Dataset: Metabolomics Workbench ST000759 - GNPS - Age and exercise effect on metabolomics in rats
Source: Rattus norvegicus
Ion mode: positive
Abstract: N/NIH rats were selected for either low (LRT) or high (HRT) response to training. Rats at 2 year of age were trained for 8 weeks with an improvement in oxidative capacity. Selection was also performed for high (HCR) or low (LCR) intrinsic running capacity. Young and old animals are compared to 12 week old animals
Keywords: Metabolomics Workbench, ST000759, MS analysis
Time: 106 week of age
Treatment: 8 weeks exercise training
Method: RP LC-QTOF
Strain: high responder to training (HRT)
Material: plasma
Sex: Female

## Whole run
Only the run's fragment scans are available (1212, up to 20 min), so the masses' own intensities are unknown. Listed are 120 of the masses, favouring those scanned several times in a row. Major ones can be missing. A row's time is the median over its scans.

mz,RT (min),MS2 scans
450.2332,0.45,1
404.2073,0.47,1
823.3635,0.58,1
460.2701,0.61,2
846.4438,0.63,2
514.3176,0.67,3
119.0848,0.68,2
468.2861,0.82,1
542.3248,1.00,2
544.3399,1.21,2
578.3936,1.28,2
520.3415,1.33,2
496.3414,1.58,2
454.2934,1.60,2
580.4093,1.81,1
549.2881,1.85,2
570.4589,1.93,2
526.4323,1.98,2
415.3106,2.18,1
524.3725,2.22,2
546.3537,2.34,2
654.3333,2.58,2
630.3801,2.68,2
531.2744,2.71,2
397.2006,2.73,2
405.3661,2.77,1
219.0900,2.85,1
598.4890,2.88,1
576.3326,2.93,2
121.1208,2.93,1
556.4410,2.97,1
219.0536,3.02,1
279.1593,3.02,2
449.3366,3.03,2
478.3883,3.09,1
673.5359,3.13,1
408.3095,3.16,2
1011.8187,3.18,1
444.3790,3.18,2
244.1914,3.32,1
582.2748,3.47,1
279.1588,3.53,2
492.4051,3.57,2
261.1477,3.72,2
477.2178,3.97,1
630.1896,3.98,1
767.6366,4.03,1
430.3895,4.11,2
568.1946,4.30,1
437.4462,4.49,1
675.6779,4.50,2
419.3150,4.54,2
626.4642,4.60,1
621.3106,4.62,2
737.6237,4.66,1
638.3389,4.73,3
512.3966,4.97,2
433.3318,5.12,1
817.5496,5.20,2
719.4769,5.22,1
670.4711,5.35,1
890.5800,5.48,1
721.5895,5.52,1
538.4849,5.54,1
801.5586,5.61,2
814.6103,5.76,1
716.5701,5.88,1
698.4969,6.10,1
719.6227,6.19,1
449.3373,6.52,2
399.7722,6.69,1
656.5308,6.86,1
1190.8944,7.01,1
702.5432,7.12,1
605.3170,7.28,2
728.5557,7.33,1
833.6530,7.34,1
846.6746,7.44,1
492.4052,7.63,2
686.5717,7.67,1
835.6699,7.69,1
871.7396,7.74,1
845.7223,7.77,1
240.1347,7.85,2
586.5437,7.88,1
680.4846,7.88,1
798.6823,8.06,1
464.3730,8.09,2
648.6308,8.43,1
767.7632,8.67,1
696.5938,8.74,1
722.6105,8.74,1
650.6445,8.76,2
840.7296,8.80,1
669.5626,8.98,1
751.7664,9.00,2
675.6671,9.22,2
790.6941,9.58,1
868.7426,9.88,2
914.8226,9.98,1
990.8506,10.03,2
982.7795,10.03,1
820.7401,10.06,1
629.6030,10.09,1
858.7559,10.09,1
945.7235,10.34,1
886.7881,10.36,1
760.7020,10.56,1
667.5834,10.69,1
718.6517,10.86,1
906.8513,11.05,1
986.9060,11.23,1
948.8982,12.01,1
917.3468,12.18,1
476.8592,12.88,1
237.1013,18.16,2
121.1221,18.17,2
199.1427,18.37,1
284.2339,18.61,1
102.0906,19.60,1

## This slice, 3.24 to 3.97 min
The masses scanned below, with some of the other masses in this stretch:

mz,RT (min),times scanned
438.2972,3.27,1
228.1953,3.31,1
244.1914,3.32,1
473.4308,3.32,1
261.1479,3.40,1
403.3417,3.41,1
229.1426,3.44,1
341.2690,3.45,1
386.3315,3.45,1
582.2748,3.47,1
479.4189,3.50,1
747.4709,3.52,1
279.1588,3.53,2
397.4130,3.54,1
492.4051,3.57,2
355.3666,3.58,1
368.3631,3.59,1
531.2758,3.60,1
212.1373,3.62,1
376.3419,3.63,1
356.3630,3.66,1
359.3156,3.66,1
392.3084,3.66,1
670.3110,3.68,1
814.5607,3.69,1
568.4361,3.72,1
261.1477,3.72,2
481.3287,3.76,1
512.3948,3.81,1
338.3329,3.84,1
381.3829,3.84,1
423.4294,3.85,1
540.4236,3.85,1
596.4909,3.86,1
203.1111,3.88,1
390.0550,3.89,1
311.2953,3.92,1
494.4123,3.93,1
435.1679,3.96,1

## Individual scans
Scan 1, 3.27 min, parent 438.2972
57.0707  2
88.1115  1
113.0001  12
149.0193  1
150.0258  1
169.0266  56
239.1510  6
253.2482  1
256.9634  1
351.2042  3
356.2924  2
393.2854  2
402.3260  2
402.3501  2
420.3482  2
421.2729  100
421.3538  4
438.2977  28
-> Candidate ion formulas, none certain: C21H45NO6P+, score 0.30.

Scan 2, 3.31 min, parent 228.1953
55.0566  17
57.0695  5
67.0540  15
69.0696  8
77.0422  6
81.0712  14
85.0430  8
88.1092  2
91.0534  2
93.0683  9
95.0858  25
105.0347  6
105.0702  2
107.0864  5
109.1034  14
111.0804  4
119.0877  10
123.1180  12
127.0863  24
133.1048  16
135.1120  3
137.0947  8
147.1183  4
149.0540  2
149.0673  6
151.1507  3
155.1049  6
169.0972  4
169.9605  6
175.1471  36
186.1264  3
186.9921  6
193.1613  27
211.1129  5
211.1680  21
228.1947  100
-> Ion formula C13H26NO2+; adduct and structure open.

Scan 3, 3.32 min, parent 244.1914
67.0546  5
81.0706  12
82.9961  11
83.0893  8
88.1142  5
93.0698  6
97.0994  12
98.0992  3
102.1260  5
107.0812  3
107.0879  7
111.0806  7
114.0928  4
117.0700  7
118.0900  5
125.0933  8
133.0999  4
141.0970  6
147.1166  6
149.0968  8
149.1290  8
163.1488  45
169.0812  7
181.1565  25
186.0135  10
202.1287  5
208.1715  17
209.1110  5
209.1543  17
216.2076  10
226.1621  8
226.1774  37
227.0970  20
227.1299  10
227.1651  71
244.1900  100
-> Ion formula C13H26NO3+; adduct and structure open.

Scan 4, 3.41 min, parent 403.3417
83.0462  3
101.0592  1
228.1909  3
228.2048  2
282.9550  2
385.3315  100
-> [M+H]+ of C23H46O5; a weak lead is [3-hydroxy-2,2-bis(hydroxymethyl)propyl] octadecanoate, CCCCCCCCCCCCCCCCCC(=O)OCC(CO)(CO)CO or something close to it. Class: Fatty Acyls.
Candidates for C23H46O5 [M+H]+, with the chance of each:
22% [3-hydroxy-2,2-bis(hydroxymethyl)propyl] octadecanoate, CCCCCCCCCCCCCCCCCC(=O)OCC(CO)(CO)CO
6% CC(CCC(C(=O)OCC(CO)(CO)CO)C(C)CC(C)(C)C)CC(C)(C)C
72% other
Assigned peaks:
m/z 385.3315 C23H45O4+

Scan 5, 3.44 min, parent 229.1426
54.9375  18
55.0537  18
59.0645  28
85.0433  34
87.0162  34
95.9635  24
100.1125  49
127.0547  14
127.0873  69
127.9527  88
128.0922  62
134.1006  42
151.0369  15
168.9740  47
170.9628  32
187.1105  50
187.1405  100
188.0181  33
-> Ion formula probably C12H21O4+. Possibly formed in the source. Much of the strong signal is not assigned to this ion.

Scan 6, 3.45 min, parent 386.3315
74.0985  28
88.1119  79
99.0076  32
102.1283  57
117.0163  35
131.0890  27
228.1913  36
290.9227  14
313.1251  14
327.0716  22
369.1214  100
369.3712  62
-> By mass alone: 102.1283 C6H16N+, 99.0076 C4H3O3+, 88.1119 C5H14N+.

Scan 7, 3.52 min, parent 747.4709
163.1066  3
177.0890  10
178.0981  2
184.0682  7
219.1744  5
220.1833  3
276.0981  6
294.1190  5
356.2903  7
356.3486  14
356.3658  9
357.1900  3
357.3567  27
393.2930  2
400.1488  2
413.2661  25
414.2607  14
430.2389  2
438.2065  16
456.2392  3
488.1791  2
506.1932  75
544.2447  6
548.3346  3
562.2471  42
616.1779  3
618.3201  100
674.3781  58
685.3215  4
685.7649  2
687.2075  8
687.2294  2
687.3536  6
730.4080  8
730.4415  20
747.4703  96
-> Mass differences fit NH3 to 730.4415. Candidate ion formulas, none certain: C43H63N4O7+, score 0.22.

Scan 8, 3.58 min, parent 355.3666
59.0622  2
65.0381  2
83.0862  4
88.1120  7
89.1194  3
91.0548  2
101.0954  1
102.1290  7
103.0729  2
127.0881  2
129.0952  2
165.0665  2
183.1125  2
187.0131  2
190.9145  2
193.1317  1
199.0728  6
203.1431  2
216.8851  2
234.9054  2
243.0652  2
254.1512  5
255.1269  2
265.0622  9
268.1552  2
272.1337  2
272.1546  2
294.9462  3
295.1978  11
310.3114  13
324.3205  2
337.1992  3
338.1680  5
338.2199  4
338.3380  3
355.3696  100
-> Mass differences fit NH3 to 338.3380. By mass alone: 91.0548 C7H7+, 88.1120 C5H14N+, 83.0862 C6H11+, 65.0381 C5H5+.

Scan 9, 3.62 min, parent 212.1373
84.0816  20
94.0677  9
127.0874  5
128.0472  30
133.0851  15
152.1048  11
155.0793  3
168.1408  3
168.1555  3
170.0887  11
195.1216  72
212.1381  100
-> Mass differences fit C3H6 to 170.0887. By mass alone: 84.0816 C5H10N+.

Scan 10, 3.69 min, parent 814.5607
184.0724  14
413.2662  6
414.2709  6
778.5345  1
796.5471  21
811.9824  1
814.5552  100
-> Probably PC 36:4;O2, C44H80NO10P, as [M+H]+.
Assigned peaks:
m/z 184.0724 C5H15NO4P+
m/z 796.5471 C44H79NO9P+
m/z 814.5552 precursor

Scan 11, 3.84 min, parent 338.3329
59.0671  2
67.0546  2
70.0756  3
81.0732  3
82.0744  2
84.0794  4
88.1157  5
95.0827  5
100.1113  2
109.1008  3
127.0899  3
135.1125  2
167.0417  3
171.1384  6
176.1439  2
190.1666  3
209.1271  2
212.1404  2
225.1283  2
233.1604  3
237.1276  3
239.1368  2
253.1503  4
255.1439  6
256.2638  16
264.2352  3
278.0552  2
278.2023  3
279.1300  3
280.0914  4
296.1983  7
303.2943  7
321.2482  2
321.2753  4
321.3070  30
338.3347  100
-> Mass differences fit NH3 to 321.3070, H2O + NH3 to 303.2943. By mass alone: 135.1125 C5H15N2O2+, 109.1008 C8H13+, 100.1113 C6H14N+, 67.0546 C5H7+.

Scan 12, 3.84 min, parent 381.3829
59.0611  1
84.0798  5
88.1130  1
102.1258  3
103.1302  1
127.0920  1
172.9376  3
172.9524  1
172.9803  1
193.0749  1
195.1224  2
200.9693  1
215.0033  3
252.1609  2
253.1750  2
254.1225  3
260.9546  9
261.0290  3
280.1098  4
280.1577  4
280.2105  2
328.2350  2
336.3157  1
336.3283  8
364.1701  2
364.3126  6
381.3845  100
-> By mass alone: 88.1130 C5H14N+, 84.0798 C5H10N+, 59.0611 C2H7N2+.

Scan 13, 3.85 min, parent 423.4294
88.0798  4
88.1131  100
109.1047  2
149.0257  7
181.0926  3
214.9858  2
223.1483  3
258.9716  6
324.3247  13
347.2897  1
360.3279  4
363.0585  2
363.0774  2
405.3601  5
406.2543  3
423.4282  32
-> By mass alone: 88.1131 C5H14N+. Candidate ion formulas, none certain: C27H55N2O+, score 0.13.

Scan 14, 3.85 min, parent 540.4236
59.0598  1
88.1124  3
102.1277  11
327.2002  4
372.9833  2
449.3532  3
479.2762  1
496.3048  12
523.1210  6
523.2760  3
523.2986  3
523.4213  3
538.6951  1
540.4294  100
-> By mass alone: 102.1277 C6H16N+, 88.1124 C5H14N+, 59.0598 C2H7N2+.

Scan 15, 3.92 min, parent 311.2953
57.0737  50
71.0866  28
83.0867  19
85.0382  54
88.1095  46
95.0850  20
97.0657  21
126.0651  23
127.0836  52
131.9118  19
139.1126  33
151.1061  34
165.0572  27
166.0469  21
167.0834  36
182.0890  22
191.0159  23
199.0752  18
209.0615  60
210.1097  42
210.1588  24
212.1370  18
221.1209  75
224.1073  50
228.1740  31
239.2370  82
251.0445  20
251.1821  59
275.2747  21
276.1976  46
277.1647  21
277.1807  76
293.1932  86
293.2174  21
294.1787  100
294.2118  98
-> Mass differences fit 2 H2O to 275.2747. By mass alone: 139.1126 C9H15O+, 97.0657 C6H9O+, 95.0850 C7H11+, 71.0866 C5H11+.

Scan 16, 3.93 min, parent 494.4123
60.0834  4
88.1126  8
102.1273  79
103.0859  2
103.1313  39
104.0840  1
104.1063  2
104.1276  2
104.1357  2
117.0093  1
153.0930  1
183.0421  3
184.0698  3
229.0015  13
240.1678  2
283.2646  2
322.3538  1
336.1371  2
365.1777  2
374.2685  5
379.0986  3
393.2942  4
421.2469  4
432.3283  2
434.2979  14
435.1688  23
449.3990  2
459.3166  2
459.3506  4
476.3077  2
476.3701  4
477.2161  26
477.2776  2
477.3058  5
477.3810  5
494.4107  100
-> By mass alone: 102.1273 C6H16N+, 88.1126 C5H14N+.

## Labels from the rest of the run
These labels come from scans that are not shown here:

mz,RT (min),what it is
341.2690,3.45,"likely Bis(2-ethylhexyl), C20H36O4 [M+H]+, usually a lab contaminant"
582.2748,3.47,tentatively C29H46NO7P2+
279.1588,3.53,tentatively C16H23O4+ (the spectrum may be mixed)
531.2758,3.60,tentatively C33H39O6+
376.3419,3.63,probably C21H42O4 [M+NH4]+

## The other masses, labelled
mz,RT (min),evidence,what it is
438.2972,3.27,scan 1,unlabelled
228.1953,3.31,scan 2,probably C13H26NO2+
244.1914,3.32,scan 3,probably C13H26NO3+
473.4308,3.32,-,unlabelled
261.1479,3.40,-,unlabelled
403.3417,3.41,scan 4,"tentatively [3-hydroxy-2,2-bis(hydroxymethyl)propyl] octadecanoate or an isomer, C23H46O5 [M+H]+, usually a lab contaminant"
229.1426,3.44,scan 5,tentatively C12H21O4+ (the spectrum may be mixed)
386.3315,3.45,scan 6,unlabelled
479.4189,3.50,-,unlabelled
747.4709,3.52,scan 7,unlabelled
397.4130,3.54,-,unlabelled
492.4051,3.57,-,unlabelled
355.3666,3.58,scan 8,unlabelled
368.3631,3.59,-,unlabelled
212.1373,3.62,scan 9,unlabelled
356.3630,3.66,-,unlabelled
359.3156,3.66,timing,probably [M+H]+ of the molecule that gives 376.3419 (C21H42O4)
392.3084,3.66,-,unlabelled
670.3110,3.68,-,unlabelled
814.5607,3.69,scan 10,"likely PC 36:4;O2, C44H80NO10P [M+H]+"
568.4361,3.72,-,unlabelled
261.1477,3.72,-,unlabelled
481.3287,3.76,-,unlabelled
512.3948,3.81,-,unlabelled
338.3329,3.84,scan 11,unlabelled
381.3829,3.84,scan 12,unlabelled
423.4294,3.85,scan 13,unlabelled
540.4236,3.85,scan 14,unlabelled
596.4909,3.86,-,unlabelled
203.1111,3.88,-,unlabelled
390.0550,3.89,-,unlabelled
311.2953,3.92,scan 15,unlabelled
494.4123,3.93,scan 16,unlabelled
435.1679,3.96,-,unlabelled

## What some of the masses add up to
- At 3.63 min, 2 masses probably come from one molecule, C21H42O4: 376.3419 [M+NH4]+ and 359.3156 [M+H]+.